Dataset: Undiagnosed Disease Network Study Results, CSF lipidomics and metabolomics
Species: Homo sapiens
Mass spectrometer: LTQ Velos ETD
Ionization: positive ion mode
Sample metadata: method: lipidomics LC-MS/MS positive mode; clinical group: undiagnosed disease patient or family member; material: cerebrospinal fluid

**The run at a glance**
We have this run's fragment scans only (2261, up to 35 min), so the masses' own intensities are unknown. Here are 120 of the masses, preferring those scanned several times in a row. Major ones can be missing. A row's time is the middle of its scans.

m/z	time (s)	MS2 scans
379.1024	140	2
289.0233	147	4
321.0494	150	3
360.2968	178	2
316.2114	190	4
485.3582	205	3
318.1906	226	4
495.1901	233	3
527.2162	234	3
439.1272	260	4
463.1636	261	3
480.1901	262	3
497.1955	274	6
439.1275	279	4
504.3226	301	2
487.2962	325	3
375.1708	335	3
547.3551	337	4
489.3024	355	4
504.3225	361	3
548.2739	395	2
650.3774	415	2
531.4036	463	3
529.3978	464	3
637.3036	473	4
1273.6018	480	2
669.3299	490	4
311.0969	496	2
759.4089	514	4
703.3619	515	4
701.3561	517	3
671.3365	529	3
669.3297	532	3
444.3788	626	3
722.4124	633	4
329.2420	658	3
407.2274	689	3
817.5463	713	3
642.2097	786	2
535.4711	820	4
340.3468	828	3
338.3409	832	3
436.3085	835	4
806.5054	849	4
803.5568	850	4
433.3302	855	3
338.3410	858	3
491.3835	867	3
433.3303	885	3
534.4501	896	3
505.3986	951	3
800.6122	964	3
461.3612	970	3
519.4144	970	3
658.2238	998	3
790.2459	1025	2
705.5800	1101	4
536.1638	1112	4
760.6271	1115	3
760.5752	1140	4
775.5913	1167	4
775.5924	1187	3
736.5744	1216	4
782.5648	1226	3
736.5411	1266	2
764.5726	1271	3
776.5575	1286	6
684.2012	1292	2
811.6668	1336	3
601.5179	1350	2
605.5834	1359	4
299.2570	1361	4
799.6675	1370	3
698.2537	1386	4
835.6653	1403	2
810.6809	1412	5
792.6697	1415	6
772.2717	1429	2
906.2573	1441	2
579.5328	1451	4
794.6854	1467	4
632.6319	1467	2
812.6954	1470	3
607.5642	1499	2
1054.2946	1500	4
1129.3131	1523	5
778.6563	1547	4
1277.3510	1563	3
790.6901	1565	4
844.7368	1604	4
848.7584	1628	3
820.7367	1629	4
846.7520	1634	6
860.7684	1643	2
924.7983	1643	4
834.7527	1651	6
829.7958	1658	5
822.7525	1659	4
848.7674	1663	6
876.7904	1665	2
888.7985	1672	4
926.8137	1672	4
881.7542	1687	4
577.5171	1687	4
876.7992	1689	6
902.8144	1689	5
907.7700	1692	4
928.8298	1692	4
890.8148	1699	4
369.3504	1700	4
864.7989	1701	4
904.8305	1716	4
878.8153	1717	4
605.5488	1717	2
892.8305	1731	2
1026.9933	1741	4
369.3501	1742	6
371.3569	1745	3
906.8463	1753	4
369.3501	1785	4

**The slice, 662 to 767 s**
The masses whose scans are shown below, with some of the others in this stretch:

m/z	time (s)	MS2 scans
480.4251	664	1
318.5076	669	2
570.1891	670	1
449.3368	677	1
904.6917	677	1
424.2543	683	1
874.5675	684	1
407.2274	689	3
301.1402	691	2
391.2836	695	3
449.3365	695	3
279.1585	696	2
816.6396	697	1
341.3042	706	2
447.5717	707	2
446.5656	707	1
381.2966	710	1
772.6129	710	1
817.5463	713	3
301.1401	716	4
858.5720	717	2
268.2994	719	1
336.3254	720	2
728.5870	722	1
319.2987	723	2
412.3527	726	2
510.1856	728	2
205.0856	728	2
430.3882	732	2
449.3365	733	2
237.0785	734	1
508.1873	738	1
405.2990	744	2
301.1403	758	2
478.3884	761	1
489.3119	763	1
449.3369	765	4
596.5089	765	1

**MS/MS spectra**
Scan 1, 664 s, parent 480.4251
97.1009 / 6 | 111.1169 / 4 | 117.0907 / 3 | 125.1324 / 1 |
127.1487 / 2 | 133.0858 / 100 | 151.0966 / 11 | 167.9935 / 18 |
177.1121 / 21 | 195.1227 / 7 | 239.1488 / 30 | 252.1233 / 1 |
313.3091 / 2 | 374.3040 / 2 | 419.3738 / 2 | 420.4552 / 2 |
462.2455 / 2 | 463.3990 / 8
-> Tentatively 2-[2-[2-[2-(2-hexadecoxyethoxy)ethoxy]ethoxy]ethoxy]ethanol, CCCCCCCCCCCCCCCCOCCOCCOCCOCCOCCO or a related isomer (C26H54O6, [M+NH4]+). Class: Organooxygen compounds.
Peak formulas, by exact mass: 463.3990 C26H55O6+ (NH3 lost); 239.1488 C10H23O6+; 195.1227 C8H19O5+; 151.0966 C6H15O4+; 111.1169 C8H15+; 97.1009 C7H13+

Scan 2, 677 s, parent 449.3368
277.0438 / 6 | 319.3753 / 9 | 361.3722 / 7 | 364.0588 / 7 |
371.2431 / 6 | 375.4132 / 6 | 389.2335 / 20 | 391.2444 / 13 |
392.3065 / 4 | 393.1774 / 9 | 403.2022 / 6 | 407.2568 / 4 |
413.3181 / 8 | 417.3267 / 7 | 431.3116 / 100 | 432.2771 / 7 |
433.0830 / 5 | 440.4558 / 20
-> Ion formula probably C26H45N2O4+. A better scan would help confirm this. Some main peaks are unassigned, so the spectrum may be mixed.

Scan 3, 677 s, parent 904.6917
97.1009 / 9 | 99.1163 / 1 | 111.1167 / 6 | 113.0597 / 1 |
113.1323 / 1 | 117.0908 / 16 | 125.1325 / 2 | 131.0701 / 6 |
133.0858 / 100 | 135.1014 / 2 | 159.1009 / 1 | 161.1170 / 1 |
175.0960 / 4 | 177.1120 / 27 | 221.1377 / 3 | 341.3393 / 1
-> Tentatively CCCCCCCCCCCCCCCCCCOCCOCCOCCOCCOCCOCCOCCOCCOCCOCCOCCOCCOCCOCCO or a related isomer (C46H94O15, [M+NH4]+).
Peak formulas, by exact mass: 177.1120 C8H17O4+; 133.0858 C6H13O3+; 131.0701 C6H11O3+; 117.0908 C6H13O2+; 111.1167 C8H15+; 97.1009 C7H13+

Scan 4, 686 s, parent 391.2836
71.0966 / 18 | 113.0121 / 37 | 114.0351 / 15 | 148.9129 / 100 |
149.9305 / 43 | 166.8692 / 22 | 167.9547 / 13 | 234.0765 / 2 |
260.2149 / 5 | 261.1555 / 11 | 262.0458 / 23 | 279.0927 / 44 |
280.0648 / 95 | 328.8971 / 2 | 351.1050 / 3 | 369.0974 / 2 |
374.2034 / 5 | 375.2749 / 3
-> Ion formula probably C24H39O4+. A better scan would help confirm this. Some main peaks are unassigned, so the spectrum may be mixed.

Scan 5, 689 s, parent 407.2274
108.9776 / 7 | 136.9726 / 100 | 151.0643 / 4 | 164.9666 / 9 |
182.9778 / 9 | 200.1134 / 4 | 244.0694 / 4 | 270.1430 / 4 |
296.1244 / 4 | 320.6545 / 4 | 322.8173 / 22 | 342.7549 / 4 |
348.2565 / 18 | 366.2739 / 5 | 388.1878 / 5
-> Ion formula probably C20H39O4S2+. The call may need more than this one scan.
Ranked candidates for C20H38O4S2 [M+H]+: CCCCC(CC)COC(=O)CSSCC(=O)OCC(CC)CCCC 12%; CCCCCCCCCCCCCCCCOC(=O)CSSCC(=O)O (in silico) 3%; none of these 85%
Peak formulas, by exact mass: 182.9778 C4H7O4S2+; 164.9666 C4H5O3S2+; 136.9726 C3H5O2S2+; 108.9776 C2H5OS2+

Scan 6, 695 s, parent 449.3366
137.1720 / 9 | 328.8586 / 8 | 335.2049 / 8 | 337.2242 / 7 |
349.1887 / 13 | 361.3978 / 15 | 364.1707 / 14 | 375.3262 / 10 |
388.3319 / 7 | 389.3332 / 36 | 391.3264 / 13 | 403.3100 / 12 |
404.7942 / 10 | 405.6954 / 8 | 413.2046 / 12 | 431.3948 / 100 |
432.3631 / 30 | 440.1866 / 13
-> Ion formula probably C26H45N2O4+. A better scan would help confirm this. Some main peaks are unassigned, so the spectrum may be mixed.

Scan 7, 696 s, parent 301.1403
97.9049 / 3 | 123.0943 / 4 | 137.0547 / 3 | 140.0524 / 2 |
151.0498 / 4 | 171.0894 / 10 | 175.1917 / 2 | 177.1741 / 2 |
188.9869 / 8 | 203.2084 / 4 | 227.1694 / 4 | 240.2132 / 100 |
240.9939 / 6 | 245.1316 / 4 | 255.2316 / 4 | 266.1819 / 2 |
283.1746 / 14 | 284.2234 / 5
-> Composition C16H22NaO4+; not identified further. This ion alone may not settle the call.

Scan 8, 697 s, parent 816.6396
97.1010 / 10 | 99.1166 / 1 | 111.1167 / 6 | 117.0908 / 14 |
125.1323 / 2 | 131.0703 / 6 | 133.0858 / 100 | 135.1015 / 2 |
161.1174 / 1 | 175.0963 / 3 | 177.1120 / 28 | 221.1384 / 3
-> Likely formula C42H86O13 ([M+NH4]+, ion C42H90NO13+).
Ranked candidates for C42H86O13 [M+NH4]+: CCCCCCCCCCCCCCCCCCOCCOCCOCCOCCOCCOCCOCCOCCOCCOCCOCCOCCO 49%; none of these 51%
Peak formulas, by exact mass: 177.1120 C8H17O4+; 133.0858 C6H13O3+; 131.0703 C6H11O3+; 117.0908 C6H13O2+; 111.1167 C8H15+; 97.1010 C7H13+

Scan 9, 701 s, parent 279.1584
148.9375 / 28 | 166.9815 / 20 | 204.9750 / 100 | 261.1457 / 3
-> Ion formula probably C16H23O4+. Some main peaks are unassigned, so the spectrum may be mixed.

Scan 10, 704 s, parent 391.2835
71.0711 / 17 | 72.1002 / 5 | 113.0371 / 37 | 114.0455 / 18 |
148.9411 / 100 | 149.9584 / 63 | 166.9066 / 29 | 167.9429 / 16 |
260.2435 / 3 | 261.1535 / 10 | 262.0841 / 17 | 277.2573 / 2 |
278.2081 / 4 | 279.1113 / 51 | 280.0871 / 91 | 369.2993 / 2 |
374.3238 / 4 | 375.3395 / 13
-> Ion formula probably C24H39O4+. A better scan would help confirm this. Some main peaks are unassigned, so the spectrum may be mixed.

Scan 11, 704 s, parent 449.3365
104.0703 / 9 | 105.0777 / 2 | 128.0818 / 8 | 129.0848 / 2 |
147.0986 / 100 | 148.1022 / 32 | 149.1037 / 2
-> Ion formula probably C26H45N2O4+. A better scan would help confirm this. Some main peaks are unassigned, so the spectrum may be mixed.

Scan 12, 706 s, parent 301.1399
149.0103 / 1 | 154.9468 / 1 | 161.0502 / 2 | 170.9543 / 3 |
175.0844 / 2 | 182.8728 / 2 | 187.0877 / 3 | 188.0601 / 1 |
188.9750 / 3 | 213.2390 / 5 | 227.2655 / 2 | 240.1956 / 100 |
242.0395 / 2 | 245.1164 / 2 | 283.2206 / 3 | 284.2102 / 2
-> Ion formula probably C16H22NaO4+. A better scan would help confirm this.

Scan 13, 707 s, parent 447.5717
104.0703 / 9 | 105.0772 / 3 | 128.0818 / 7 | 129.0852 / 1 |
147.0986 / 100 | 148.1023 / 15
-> By mass alone: 128.0818 C5H10N3O+, 104.0703 C4H10NO2+.

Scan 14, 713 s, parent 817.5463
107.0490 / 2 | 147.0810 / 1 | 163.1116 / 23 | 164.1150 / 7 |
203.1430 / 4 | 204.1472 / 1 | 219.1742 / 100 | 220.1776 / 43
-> Ion formula probably C48H73N4O7+.
Ranked candidates for C48H69N3O7 [M+NH4]+: CC(C)(C)c1cc(Cn2c(=O)n(Cc3cc(C(C)(C)C)c(O)c(C(C)(C)C)c3)c(=O)n(Cc3cc(C(C)(C)C)c(O)c(C(C)(C)CO)c3)c2=O)cc(C(C)(C)C)c1O (in silico) 7%; CC(C)(C)c1cc(Cn2c(=O)n(Cc3cc(C(C)(C)C)c(O)c(C(C)(C)C)c3)c(=O)n(Cc3cc(C(C)(C)C)c(O)c(C(C)(C)C)c3O)c2=O)cc(C(C)(C)C)c1O (in silico) 5%; CC(C)(C)c1cc(Cn2c(=O)n(Cc3cc(C(C)(C)C)c(O)c(C(C)(C)C)c3)c(=O)n(C(O)c3cc(C(C)(C)C)c(O)c(C(C)(C)C)c3)c2=O)cc(C(C)(C)C)c1O (in silico) 4%; none of these 84%
Peak formulas, by exact mass: 219.1742 C15H23O+; 163.1116 C11H15O+

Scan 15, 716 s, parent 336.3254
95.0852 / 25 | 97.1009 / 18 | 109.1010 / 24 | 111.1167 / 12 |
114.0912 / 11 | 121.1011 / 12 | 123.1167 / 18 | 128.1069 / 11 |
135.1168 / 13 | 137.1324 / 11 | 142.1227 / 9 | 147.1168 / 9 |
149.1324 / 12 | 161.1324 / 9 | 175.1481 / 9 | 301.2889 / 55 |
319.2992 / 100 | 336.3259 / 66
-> A weak lead: FA 22:2 amide, C22H41NO, [M+H]+.
Peak formulas, by exact mass: 336.3259 C22H42NO+ precursor; 319.2992 C22H39O+ (NH3 lost); 301.2889 C22H37+ (H2O + NH3 lost); 175.1481 C13H19+; 161.1324 C12H17+; 149.1324 C11H17+; 147.1168 C11H15+; 142.1227 C8H16NO+; 137.1324 C10H17+; 135.1168 C10H15+; 128.1069 C7H14NO+; 123.1167 C9H15+; 121.1011 C9H13+; 114.0912 C6H12NO+; 111.1167 C8H15+; 109.1010 C8H13+; 97.1009 C7H13+; 95.0852 C7H11+

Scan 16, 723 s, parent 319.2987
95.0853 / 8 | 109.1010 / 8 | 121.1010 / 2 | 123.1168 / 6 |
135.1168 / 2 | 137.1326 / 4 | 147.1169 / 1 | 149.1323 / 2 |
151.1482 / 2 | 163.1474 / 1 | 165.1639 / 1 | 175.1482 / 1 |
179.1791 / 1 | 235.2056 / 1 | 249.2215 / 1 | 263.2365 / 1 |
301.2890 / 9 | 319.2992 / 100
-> Elutes with scan 15, and together they fit one molecule, C22H41NO, as [M+H]+ there and [M+H-NH3]+ here. That would make the ion C22H39O+.
Peak formulas, by exact mass: 319.2992 C22H39O+ precursor; 301.2890 C22H37+ (H2O lost); 263.2365 C18H31O+ (C4H8 lost); 235.2056 C16H27O+ (C6H12 lost); 179.1791 C13H23+; 175.1482 C13H19+; 165.1639 C12H21+; 163.1474 C12H19+; 151.1482 C11H19+; 149.1323 C11H17+; 147.1169 C11H15+; 137.1326 C10H17+; 135.1168 C10H15+; 123.1168 C9H15+; 121.1010 C9H13+; 109.1010 C8H13+; 95.0853 C7H11+

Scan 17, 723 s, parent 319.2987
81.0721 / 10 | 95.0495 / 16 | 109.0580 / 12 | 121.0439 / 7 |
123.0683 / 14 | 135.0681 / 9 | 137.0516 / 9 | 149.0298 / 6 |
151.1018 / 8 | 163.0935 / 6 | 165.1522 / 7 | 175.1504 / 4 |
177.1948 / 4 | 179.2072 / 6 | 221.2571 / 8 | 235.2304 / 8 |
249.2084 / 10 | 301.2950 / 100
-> Comes out with scan 15, and the two masses fit one molecule, C22H41NO, as [M+H]+ there and [M+H-NH3]+ here. So this ion is probably C22H39O+.

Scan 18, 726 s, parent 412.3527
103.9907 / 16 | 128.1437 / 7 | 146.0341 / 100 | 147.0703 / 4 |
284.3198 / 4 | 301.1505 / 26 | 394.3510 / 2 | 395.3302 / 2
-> Composition C23H46N3O3+; not identified further. A better scan would help confirm this.

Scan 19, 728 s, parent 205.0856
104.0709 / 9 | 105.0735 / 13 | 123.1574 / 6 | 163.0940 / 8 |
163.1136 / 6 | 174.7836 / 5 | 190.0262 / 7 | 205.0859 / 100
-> Composition C12H13O3+; not identified further. A better scan would help confirm this.

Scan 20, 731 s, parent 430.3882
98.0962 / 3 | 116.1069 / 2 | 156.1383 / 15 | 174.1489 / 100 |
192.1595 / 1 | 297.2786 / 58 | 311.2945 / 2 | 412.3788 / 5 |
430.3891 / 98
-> Likely formula C25H51NO4 ([M+H]+, ion C25H52NO4+). Class: Fatty Acyls.
Ranked candidates for C25H51NO4 [M+H]+: CCCCCCCCCCCCCCCC(=O)OC(C)CN(CC(C)O)CC(C)O (in silico) 17%; none of these 83%
Peak formulas, by exact mass: 430.3891 C25H52NO4+ precursor; 412.3788 C25H50NO3+ (H2O lost); 297.2786 C19H37O2+; 174.1489 C9H20NO2+; 156.1383 C9H18NO+

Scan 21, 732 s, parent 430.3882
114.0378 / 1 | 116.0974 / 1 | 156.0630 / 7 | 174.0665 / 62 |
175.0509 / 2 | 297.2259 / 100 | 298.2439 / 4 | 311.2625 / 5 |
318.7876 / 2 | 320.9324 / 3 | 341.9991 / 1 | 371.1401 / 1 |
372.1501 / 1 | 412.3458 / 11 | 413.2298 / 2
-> Composition C25H52NO4+; not identified further. A better scan would help confirm this. Some main peaks are unassigned, so the spectrum may be mixed.

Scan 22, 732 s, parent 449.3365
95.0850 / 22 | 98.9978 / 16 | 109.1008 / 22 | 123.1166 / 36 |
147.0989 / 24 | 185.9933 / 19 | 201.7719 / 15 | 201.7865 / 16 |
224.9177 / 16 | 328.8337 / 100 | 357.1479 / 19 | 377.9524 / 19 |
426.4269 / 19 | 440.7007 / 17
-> By mass alone: 123.1166 C9H15+, 109.1008 C8H13+, 95.0850 C7H11+.

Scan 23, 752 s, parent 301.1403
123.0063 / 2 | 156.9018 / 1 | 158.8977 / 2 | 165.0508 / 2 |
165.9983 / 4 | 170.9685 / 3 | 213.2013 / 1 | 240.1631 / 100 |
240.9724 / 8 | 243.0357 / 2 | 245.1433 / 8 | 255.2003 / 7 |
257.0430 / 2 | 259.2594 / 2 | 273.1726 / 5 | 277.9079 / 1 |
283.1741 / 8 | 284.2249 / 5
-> Composition C16H22NaO4+; not identified further. A better scan would help confirm this.

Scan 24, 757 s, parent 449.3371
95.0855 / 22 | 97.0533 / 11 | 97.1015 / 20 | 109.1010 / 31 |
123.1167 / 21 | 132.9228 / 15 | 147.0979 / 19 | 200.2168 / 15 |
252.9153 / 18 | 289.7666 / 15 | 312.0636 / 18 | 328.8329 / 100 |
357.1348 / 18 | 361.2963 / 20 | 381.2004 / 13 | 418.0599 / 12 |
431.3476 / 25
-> Ion formula probably C26H45N2O4+. A better scan would help confirm this.

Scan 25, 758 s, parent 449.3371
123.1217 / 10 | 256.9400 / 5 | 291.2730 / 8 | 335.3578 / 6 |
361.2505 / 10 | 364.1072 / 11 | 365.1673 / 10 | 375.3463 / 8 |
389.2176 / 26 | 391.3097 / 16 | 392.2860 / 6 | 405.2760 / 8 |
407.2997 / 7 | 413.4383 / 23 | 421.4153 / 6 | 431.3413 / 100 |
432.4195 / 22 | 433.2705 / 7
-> Ion formula probably C26H45N2O4+. A better scan would help confirm this. Some main peaks are unassigned, so the spectrum may be mixed.

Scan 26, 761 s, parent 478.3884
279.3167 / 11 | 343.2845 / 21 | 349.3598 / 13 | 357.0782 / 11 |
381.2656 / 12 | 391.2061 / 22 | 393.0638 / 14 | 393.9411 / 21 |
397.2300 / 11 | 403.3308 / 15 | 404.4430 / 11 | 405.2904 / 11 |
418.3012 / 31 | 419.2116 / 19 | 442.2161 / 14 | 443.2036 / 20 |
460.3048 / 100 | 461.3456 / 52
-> Ion formula probably C29H52NO4+. Some main peaks are unassigned, so the spectrum may be mixed.

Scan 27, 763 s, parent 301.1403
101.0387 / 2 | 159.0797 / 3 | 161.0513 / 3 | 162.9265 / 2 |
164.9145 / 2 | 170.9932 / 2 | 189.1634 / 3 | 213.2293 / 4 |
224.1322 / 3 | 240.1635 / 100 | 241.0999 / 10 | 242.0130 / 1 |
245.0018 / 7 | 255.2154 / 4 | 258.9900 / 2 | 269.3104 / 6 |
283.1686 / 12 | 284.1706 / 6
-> Composition C16H22NaO4+; not identified further. This ion alone may not settle the call.

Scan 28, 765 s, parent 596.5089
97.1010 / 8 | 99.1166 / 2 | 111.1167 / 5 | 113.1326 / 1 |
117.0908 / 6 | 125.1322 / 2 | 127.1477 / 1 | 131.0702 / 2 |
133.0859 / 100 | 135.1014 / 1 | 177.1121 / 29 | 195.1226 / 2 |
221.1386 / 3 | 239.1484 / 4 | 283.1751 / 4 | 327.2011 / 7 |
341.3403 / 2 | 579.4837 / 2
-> Tentatively CCCCCCCCCCCCCCCCCCOCCOCCOCCOCCOCCOCCOCCO or a related isomer (C32H66O8, [M+NH4]+).
Peak formulas, by exact mass: 327.2011 C14H31O8+; 117.0908 C6H13O2+; 111.1167 C8H15+; 97.1010 C7H13+

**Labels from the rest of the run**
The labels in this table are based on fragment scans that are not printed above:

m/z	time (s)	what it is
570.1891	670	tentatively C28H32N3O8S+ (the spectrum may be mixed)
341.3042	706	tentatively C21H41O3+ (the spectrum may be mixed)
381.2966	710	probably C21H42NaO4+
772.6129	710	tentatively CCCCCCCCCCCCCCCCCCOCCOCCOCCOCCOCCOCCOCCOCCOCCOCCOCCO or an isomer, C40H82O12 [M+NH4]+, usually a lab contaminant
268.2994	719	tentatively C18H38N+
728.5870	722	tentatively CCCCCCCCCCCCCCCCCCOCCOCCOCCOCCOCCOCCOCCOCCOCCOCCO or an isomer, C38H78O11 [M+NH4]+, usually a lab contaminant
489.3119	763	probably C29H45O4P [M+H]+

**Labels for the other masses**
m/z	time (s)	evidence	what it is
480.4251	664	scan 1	tentatively 2-[2-[2-[2-(2-hexadecoxyethoxy)ethoxy]ethoxy]ethoxy]ethanol or an isomer, C26H54O6 [M+NH4]+, usually a lab contaminant
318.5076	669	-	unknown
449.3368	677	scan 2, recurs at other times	tentatively C26H45N2O4+ (the spectrum may be mixed) (perhaps background, or a peak's tail)
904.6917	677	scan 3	tentatively CCCCCCCCCCCCCCCCCCOCCOCCOCCOCCOCCOCCOCCOCCOCCOCCOCCOCCOCCOCCO or an isomer, C46H94O15 [M+NH4]+, usually a lab contaminant
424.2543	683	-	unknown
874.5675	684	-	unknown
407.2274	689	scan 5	tentatively C20H39O4S2+
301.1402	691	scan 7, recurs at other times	probably C16H22NaO4+ (perhaps background, or a peak's tail)
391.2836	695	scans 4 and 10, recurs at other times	tentatively C24H39O4+ (the spectrum may be mixed) (perhaps background, or a peak's tail)
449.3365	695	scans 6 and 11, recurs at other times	tentatively C26H45N2O4+ (the spectrum may be mixed) (perhaps background, or a peak's tail)
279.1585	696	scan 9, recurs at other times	tentatively C16H23O4+ (the spectrum may be mixed) (perhaps background, or a peak's tail)
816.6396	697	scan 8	probably C42H86O13 [M+NH4]+
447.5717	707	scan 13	unknown
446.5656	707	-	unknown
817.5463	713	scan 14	tentatively C48H73N4O7+
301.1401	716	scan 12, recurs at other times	tentatively C16H22NaO4+ (perhaps background, or a peak's tail)
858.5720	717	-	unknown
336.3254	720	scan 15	tentatively FA 22:2 amide, C22H41NO [M+H]+, usually a lab contaminant
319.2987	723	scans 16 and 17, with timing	probably [M+H-NH3]+ of the molecule that gives 336.3254 (tentatively FA 22:2 amide), usually a lab contaminant
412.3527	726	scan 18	probably C23H46N3O3+
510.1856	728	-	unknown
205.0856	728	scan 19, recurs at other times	probably C12H13O3+ (perhaps background, or a peak's tail)
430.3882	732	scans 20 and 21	probably C25H51NO4 [M+H]+
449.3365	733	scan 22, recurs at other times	unknown (perhaps background, or a peak's tail)
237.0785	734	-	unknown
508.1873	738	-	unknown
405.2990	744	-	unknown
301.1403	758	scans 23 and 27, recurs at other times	probably C16H22NaO4+ (perhaps background, or a peak's tail)
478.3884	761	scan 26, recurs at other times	tentatively C29H52NO4+ (the spectrum may be mixed) (perhaps background, or a peak's tail)
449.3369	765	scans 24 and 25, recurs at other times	tentatively C26H45N2O4+ (perhaps background, or a peak's tail)
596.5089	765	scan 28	tentatively CCCCCCCCCCCCCCCCCCOCCOCCOCCOCCOCCOCCOCCO or an isomer, C32H66O8 [M+NH4]+, usually a lab contaminant

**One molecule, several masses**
- At 720 s, 2 masses probably come from one molecule, tentatively FA 22:2 amide (C22H41NO), usually a lab contaminant: 336.3254 [M+H]+ and 319.2987 [M+H-NH3]+.